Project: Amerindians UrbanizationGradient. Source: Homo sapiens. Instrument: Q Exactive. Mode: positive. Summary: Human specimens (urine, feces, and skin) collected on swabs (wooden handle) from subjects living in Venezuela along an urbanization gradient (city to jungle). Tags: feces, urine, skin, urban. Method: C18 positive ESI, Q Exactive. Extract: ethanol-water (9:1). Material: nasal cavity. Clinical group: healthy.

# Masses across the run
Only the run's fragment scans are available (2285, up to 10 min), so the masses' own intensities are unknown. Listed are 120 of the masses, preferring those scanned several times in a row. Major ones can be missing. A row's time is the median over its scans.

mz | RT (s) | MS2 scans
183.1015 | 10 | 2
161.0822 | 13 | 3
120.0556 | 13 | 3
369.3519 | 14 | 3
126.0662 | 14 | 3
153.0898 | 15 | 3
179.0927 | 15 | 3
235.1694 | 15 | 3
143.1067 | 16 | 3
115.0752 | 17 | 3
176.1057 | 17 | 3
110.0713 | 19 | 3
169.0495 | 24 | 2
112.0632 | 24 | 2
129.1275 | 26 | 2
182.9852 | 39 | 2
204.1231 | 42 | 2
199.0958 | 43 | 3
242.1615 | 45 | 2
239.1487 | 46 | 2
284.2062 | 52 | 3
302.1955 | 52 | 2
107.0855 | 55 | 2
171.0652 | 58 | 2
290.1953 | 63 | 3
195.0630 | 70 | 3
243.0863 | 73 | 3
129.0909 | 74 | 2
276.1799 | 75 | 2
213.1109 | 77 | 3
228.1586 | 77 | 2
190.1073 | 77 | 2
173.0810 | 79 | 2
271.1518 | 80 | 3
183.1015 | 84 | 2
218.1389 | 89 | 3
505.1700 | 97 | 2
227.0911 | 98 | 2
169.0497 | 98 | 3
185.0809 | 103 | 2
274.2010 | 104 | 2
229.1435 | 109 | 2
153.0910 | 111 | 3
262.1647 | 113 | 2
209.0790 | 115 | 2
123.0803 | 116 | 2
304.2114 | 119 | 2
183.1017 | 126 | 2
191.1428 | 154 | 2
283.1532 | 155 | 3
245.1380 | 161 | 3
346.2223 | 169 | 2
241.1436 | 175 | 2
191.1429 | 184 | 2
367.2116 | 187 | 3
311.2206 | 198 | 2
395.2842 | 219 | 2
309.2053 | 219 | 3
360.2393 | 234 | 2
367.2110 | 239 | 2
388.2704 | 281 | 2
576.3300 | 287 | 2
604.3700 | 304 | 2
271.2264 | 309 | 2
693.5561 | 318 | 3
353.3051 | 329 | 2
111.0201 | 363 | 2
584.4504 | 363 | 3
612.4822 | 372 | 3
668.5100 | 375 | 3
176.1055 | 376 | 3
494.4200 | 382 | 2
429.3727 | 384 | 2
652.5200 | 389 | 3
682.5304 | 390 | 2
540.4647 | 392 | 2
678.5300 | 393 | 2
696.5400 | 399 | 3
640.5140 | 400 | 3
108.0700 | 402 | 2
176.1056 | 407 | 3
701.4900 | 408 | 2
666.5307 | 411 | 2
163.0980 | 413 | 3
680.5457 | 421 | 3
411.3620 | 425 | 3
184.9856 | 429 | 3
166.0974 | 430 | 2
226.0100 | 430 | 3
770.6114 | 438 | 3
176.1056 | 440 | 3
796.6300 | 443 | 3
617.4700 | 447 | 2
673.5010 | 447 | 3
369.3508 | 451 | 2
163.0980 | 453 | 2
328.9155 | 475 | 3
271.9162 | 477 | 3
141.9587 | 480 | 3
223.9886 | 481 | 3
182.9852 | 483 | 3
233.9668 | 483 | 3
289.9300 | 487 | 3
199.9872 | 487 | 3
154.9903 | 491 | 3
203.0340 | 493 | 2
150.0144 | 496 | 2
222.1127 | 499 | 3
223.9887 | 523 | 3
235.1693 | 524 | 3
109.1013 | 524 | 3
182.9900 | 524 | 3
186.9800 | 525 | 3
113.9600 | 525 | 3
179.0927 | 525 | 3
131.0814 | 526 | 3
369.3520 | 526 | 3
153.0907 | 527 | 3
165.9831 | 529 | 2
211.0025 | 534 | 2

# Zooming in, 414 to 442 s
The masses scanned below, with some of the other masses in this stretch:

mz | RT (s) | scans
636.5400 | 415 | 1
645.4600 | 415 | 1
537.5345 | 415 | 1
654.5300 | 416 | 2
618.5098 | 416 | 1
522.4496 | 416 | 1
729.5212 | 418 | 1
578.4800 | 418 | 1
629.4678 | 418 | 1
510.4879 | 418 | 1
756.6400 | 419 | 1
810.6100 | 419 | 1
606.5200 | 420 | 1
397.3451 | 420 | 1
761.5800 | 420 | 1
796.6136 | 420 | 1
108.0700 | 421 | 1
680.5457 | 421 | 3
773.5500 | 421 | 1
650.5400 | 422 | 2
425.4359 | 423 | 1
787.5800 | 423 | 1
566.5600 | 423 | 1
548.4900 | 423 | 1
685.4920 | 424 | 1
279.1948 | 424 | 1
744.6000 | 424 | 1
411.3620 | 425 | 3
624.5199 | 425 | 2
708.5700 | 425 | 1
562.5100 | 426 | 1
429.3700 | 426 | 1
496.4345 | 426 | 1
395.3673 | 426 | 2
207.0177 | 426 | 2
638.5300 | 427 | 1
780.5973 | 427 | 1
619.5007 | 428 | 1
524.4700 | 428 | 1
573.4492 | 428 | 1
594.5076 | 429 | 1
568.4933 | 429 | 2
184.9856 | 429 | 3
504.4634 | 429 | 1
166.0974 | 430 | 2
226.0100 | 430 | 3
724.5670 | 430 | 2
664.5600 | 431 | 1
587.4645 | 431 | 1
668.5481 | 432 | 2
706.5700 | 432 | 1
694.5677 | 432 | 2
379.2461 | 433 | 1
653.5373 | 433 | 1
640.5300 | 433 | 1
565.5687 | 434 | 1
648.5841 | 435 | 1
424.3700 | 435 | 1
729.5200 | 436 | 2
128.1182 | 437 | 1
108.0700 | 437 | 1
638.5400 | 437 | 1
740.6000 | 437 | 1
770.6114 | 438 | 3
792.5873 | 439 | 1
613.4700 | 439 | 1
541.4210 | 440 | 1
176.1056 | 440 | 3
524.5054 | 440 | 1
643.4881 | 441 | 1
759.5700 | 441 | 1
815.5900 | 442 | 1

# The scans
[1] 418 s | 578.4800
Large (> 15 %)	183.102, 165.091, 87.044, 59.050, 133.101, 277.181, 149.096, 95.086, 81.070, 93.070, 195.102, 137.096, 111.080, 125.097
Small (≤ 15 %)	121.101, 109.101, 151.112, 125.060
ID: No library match. Formula candidates: C35H64NO5+ 0.50. Low-mass fragments fit 109.101 C8H13+, 95.086 C7H11+, 93.070 C7H9+, 87.044 C4H7O2+, 81.070 C6H9+, 59.050 C3H7O+.

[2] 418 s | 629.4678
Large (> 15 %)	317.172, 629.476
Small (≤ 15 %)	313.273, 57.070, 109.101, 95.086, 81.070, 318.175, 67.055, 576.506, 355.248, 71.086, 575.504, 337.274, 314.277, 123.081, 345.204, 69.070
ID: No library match. No formula scored well. Low-mass fragments fit 109.101 C8H13+, 95.086 C7H11+, 81.070 C6H9+, 67.055 C5H7+, 57.070 C4H9+.

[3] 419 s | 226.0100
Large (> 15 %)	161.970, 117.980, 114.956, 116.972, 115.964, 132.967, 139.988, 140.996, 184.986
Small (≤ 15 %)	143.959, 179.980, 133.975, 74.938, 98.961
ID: Likely inorganic or metal-containing ion. Estimated probability 0.80.

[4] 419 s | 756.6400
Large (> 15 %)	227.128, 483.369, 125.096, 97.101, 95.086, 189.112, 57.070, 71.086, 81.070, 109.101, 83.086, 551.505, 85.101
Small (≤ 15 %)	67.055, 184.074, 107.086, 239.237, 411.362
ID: Tentative composition C44H86NO8+.
Annotated peaks:
551.505 C35H67O4+
483.369 C28H51O6+
411.362 C29H47O+
239.237 C16H31O+
227.128 C12H19O4+
189.112 C9H17O4+
109.101 C8H13+
107.086 C8H11+
97.101 C7H13+
95.086 C7H11+
85.101 C6H13+
83.086 C6H11+
81.070 C6H9+
71.086 C5H11+
67.055 C5H7+
57.070 C4H9+

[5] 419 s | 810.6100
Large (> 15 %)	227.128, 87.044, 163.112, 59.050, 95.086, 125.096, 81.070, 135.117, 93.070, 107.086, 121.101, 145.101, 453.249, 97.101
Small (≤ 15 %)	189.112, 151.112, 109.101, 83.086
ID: Ion C46H84NO10+, likely [M+NH4]+ of C46H80O10; structure open. Estimated probability 0.72.
Annotated peaks:
453.249 C24H37O8+
227.128 C12H19O4+
189.112 C9H17O4+
163.112 C11H15O+
151.112 C10H15O+
145.101 C11H13+
135.117 C10H15+
109.101 C8H13+
107.086 C8H11+
97.101 C7H13+
95.086 C7H11+
93.070 C7H9+
87.044 C4H7O2+
83.086 C6H11+
81.070 C6H9+
59.050 C3H7O+

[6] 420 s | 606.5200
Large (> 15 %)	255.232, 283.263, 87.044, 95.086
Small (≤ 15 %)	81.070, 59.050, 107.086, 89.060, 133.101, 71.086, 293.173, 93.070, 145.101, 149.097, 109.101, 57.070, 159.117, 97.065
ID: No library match. Formula candidates: C36H68N3O4+ 0.09. Low-mass fragments fit 159.117 C12H15+, 145.101 C11H13+, 109.101 C8H13+, 107.086 C8H11+, 95.086 C7H11+, 93.070 C7H9+, 89.060 C4H9O2+, 87.044 C4H7O2+, 81.070 C6H9+, 71.086 C5H11+, 59.050 C3H7O+, 57.070 C4H9+.

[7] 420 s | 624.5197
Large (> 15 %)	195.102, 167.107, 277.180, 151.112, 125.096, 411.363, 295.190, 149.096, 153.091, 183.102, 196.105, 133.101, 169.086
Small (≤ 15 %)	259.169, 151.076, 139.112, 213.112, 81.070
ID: Tentative composition C37H70NO6+. Estimated probability 0.52.
Annotated peaks:
295.190 C17H27O4+
277.180 C17H25O3+
259.169 C17H23O2+
213.112 C11H17O4+
195.102 C11H15O3+
183.102 C10H15O3+
169.086 C9H13O3+
167.107 C10H15O2+
153.091 C9H13O2+
151.112 C10H15O+
151.076 C9H11O2+
139.112 C9H15O+
81.070 C6H9+

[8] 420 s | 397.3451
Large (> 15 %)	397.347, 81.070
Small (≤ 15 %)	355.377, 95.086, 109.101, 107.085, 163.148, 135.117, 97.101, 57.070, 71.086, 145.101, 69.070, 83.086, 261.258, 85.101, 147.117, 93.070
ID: Ion C28H45O+, likely [M+H]+ of C28H44O; structure open. Estimated probability 0.75. Likely class: Steroids and steroid derivatives.
Possible structures for C28H44O [M+H]+ (probability):
campesta-3,5-dien-7-one, CC(C)C(C)CCC(C)C1CCC2C3C(=O)C=C4C=CCCC4(C)C3CCC12C: 0.10
other: 0.90
Annotated peaks:
397.347 precursor
261.258 C19H33+
163.148 C12H19+
147.117 C11H15+
145.101 C11H13+
135.117 C10H15+
109.101 C8H13+
107.085 C8H11+
97.101 C7H13+
95.086 C7H11+
93.070 C7H9+
85.101 C6H13+
83.086 C6H11+
81.070 C6H9+
71.086 C5H11+
69.070 C5H9+
57.070 C4H9+

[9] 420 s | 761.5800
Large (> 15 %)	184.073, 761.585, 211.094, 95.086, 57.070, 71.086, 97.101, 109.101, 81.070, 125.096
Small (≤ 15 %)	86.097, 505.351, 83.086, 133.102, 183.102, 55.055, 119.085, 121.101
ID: Composition C41H82N2O8P+; not identified further. Estimated probability 0.91. Likely class: Glycerophospholipids. A better scan would help confirm this.
Annotated peaks:
761.585 precursor
184.073 C5H15NO4P+
183.102 C10H15O3+
119.085 C9H11+
109.101 C8H13+
97.101 C7H13+
95.086 C7H11+
86.097 C5H12N+
83.086 C6H11+
81.070 C6H9+
71.086 C5H11+
57.070 C4H9+
55.055 C4H7+

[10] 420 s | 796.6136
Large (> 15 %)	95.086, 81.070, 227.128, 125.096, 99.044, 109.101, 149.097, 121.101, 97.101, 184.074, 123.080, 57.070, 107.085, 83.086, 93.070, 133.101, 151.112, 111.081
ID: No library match. No formula scored well. Low-mass fragments fit 109.101 C8H13+, 107.085 C8H11+, 97.101 C7H13+, 95.086 C7H11+, 93.070 C7H9+, 83.086 C6H11+, 81.070 C6H9+, 57.070 C4H9+.

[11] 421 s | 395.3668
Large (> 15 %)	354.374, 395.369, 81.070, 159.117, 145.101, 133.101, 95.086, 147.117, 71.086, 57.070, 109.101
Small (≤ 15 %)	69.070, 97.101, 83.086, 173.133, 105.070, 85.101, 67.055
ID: Ion C29H47+, likely [M+H-2H2O]+ of C29H50O2; structure open. Estimated probability 0.84. Likely class: Steroids and steroid derivatives.
Annotated peaks:
395.369 precursor
173.133 C13H17+
159.117 C12H15+
147.117 C11H15+
145.101 C11H13+
109.101 C8H13+
105.070 C8H9+
97.101 C7H13+
95.086 C7H11+
85.101 C6H13+
83.086 C6H11+
81.070 C6H9+
71.086 C5H11+
69.070 C5H9+
67.055 C5H7+
57.070 C4H9+

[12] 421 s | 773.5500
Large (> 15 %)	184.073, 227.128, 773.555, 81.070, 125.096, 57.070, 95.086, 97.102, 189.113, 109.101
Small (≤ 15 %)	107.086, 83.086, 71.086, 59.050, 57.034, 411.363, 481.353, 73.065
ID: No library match. No formula scored well. Low-mass fragments fit 109.101 C8H13+, 107.086 C8H11+, 97.102 C7H13+, 95.086 C7H11+, 83.086 C6H11+, 81.070 C6H9+, 73.065 C4H9O+, 71.086 C5H11+, 59.050 C3H7O+, 57.070 C4H9+, 57.034 C3H5O+.

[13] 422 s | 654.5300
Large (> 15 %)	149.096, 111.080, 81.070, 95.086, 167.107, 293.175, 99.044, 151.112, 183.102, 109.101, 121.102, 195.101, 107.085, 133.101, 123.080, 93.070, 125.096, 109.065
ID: Ion C38H72NO7+, likely [M+NH4]+ of C38H68O7; structure open. Estimated probability 0.80.
Annotated peaks:
293.175 C17H25O4+
195.101 C11H15O3+
183.102 C10H15O3+
167.107 C10H15O2+
151.112 C10H15O+
111.080 C7H11O+
109.101 C8H13+
109.065 C7H9O+
107.085 C8H11+
99.044 C5H7O2+
95.086 C7H11+
93.070 C7H9+
81.070 C6H9+

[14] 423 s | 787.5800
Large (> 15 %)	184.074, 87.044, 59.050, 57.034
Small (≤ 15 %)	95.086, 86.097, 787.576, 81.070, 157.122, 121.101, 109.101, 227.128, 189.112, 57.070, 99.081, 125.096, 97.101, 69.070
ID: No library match. No formula scored well. Low-mass fragments fit 109.101 C8H13+, 97.101 C7H13+, 95.086 C7H11+, 87.044 C4H7O2+, 86.097 C5H12N+, 81.070 C6H9+, 59.050 C3H7O+, 57.070 C4H9+, 57.034 C3H5O+.

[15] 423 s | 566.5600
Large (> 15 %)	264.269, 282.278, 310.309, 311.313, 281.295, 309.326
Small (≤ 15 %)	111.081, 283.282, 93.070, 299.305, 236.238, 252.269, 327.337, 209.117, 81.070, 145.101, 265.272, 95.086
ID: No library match. No formula scored well. Low-mass fragments fit 145.101 C11H13+, 95.086 C7H11+, 93.070 C7H9+, 81.070 C6H9+.

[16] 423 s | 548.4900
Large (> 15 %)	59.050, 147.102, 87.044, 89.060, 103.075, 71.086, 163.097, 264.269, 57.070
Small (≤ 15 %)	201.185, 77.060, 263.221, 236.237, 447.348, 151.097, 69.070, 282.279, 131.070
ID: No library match. Formula candidates: C31H66NO6+ 0.29. Low-mass fragments fit 89.060 C4H9O2+, 87.044 C4H7O2+, 77.060 C3H9O2+, 71.086 C5H11+, 59.050 C3H7O+, 57.070 C4H9+. Often a marker: 89.060 (polyethylene glycol unit); isomers are possible.

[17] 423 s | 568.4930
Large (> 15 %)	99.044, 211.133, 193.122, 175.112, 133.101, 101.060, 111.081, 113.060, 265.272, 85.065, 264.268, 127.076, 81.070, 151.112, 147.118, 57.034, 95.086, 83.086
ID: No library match. Formula candidates: C34H66NO5+ 0.76. The first would be C34H62O5 as [M+NH4]+. Under C34H66NO5+: fragments: 264.268 C18H34N+, 211.133 C12H19O3+, 193.122 C12H17O2+, 175.112 C12H15O+, 151.112 C10H15O+, 147.118 C11H15+, 127.076 C7H11O2+, 113.060 C6H9O2+, 111.081 C7H11O+, 101.060 C5H9O2+, 99.044 C5H7O2+, 95.086 C7H11+, 85.065 C5H9O+, 83.086 C6H11+, 81.070 C6H9+, 57.034 C3H5O+.

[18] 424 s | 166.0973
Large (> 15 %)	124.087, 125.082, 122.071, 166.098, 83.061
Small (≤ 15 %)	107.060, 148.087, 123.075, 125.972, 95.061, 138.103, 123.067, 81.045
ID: Ion C8H12N3O+, likely [M+H]+ of C8H11N3O; structure open. Estimated probability 0.88.
Possible structures for C8H11N3O [M+H]+ (probability):
N-[(2-methylpyrimidin-4-yl)methyl]acetamide, CC(=O)NCc1ccnc(C)n1: 0.05
CC(=O)Cc1cnc(C)nc1N (in silico): 0.05
Cc1ncc(CCC=O)c(N)n1 (in silico): 0.03
other: 0.87
Annotated peaks:
166.098 precursor
148.087 C8H10N3+
124.087 C6H10N3+
122.071 C6H8N3+
107.060 C6H7N2+
83.061 C4H7N2+

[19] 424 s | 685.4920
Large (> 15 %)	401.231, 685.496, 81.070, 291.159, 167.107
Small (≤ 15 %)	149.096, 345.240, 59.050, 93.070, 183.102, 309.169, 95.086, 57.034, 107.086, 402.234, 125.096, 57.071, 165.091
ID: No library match. Formula candidates: C37H70N2O7P+ 0.11. Low-mass fragments fit 107.086 C8H11+, 95.086 C7H11+, 93.070 C7H9+, 81.070 C6H9+, 59.050 C3H7O+, 57.071 C4H9+, 57.034 C3H5O+.

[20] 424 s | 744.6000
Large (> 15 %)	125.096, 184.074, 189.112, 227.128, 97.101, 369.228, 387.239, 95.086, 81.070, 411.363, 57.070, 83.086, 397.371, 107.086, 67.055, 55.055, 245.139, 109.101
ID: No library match. Formula candidates: C41H83N3O6P+ 0.10. Low-mass fragments fit 109.101 C8H13+, 107.086 C8H11+, 97.101 C7H13+, 95.086 C7H11+, 83.086 C6H11+, 81.070 C6H9+, 67.055 C5H7+, 57.070 C4H9+, 55.055 C4H7+.

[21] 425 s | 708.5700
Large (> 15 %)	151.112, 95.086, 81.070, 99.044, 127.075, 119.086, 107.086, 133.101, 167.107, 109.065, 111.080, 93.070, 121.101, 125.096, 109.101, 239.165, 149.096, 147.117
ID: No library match. Formula candidates: C42H79NO5P+ 0.18. Low-mass fragments fit 147.117 C11H15+, 119.086 C9H11+, 109.101 C8H13+, 107.086 C8H11+, 95.086 C7H11+, 93.070 C7H9+, 81.070 C6H9+.

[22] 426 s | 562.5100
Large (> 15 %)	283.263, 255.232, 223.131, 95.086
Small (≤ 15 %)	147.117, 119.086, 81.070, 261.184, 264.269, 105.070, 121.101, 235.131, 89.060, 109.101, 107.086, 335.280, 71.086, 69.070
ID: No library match. No formula scored well. Low-mass fragments fit 147.117 C11H15+, 119.086 C9H11+, 109.101 C8H13+, 107.086 C8H11+, 105.070 C8H9+, 95.086 C7H11+, 89.060 C4H9O2+, 81.070 C6H9+, 71.086 C5H11+, 69.070 C5H9+.

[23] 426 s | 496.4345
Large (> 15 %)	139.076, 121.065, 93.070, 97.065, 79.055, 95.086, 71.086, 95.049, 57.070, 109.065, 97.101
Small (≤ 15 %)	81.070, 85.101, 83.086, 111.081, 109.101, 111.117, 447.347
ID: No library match. Formula candidates: C30H58NO4+ 0.81. Under C30H58NO4+: assigned product ions: 139.076 C8H11O2+, 121.065 C8H9O+, 111.117 C8H15+, 111.081 C7H11O+, 109.101 C8H13+, 109.065 C7H9O+, 97.101 C7H13+, 97.065 C6H9O+, 95.086 C7H11+, 95.049 C6H7O+, 93.070 C7H9+, 85.101 C6H13+, 83.086 C6H11+, 81.070 C6H9+, 79.055 C6H7+, 71.086 C5H11+, 57.070 C4H9+.

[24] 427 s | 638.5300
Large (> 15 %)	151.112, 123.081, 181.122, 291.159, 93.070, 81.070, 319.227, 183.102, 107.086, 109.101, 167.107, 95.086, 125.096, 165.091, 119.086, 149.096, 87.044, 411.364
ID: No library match. No formula scored well. Low-mass fragments fit 119.086 C9H11+, 109.101 C8H13+, 107.086 C8H11+, 95.086 C7H11+, 93.070 C7H9+, 87.044 C4H7O2+, 81.070 C6H9+.

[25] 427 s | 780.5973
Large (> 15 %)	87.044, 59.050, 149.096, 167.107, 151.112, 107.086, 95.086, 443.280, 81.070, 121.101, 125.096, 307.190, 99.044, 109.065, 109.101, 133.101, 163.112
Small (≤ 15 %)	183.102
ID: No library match. No formula scored well. Low-mass fragments fit 163.112 C11H15O+, 109.101 C8H13+, 107.086 C8H11+, 95.086 C7H11+, 87.044 C4H7O2+, 81.070 C6H9+, 59.050 C3H7O+.

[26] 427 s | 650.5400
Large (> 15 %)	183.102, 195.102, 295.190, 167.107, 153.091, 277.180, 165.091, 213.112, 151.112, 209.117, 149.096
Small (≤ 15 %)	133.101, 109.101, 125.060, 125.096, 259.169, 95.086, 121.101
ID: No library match. No formula scored well. Low-mass fragments fit 109.101 C8H13+, 95.086 C7H11+.

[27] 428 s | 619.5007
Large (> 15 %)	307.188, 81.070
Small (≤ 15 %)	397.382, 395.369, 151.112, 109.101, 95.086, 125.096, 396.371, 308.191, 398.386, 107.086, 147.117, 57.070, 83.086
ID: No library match. No formula scored well. Low-mass fragments fit 109.101 C8H13+, 95.086 C7H11+, 81.070 C6H9+.

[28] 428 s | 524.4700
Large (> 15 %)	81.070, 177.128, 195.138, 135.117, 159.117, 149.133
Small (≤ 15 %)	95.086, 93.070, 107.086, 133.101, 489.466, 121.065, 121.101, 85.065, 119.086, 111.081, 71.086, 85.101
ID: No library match. Formula candidates: C32H62NO4+ 0.40. Low-mass fragments fit 159.117 C12H15+, 149.133 C11H17+, 135.117 C10H15+, 119.086 C9H11+, 107.086 C8H11+, 95.086 C7H11+, 93.070 C7H9+, 81.070 C6H9+.

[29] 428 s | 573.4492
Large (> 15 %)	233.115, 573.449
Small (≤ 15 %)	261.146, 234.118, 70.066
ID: Tentative composition C34H62NaO5+. This ion alone may not settle the call. Estimated probability 0.77.
Annotated peaks:
573.449 precursor
261.146 C14H22NaO3+
233.115 C12H18NaO3+

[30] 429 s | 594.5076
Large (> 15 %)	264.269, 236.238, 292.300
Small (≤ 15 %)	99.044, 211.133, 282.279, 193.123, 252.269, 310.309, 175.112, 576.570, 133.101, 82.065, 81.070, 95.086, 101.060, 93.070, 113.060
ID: Tentative composition C36H68NO5+. A better scan would help confirm this. Estimated probability 0.60.
Annotated peaks:
310.309 C20H40NO+
292.300 C20H38N+
282.279 C18H36NO+
264.269 C18H34N+
252.269 C17H34N+
236.238 C16H30N+
211.133 C12H19O3+
193.123 C12H17O2+
175.112 C12H15O+
101.060 C5H9O2+
99.044 C5H7O2+
95.086 C7H11+
93.070 C7H9+
81.070 C6H9+

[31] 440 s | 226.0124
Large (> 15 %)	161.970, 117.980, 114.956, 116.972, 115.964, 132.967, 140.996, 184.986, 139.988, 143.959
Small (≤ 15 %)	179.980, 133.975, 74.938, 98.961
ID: Likely inorganic or metal-containing ion. Estimated probability 0.80.

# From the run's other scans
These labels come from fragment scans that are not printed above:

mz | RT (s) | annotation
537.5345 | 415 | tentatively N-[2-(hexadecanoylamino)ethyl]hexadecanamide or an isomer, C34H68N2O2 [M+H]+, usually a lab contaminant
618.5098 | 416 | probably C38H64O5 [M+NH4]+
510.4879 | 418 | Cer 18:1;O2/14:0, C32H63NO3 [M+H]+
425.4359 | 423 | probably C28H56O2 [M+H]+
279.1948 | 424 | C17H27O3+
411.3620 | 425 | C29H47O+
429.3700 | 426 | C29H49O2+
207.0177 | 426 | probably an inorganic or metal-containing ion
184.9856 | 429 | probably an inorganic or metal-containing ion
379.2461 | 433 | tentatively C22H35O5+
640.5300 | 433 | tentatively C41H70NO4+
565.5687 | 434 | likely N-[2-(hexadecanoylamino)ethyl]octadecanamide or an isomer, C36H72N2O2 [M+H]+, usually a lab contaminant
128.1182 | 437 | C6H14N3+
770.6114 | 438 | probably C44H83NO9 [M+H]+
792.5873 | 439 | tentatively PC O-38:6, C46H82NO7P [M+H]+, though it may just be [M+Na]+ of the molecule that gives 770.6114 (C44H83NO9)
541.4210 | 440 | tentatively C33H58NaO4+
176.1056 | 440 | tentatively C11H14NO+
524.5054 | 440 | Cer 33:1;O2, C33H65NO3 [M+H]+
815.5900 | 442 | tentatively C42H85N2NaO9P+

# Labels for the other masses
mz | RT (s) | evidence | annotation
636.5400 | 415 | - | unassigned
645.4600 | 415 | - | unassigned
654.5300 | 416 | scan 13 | probably C38H68O7 [M+NH4]+
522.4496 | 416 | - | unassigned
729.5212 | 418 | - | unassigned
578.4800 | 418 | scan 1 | unassigned
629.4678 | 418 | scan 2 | unassigned
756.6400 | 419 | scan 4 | tentatively C44H86NO8+
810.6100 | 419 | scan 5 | probably C46H80O10 [M+NH4]+
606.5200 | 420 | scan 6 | unassigned
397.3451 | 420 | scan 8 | probably C28H44O [M+H]+
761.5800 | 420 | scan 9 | probably C41H82N2O8P+
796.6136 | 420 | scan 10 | unassigned
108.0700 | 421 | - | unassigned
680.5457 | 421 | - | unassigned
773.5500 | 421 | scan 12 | unassigned
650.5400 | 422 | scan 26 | unassigned
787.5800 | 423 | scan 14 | unassigned
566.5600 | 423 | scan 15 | unassigned
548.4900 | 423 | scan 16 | unassigned
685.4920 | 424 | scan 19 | unassigned
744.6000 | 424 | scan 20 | unassigned
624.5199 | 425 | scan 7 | tentatively C37H70NO6+
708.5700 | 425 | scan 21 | unassigned
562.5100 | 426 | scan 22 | unassigned
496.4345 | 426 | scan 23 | unassigned
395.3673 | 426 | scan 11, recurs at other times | probably C29H50O2 [M+H-2H2O]+ (perhaps background, or a peak's tail)
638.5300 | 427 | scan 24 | unassigned
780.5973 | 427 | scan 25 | unassigned
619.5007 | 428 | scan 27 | unassigned
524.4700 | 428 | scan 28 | unassigned
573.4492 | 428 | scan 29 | tentatively C34H62NaO5+
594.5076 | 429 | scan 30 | tentatively C36H68NO5+
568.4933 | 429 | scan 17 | unassigned
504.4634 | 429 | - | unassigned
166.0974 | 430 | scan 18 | probably C8H11N3O [M+H]+
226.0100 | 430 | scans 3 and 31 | probably an inorganic or metal-containing ion
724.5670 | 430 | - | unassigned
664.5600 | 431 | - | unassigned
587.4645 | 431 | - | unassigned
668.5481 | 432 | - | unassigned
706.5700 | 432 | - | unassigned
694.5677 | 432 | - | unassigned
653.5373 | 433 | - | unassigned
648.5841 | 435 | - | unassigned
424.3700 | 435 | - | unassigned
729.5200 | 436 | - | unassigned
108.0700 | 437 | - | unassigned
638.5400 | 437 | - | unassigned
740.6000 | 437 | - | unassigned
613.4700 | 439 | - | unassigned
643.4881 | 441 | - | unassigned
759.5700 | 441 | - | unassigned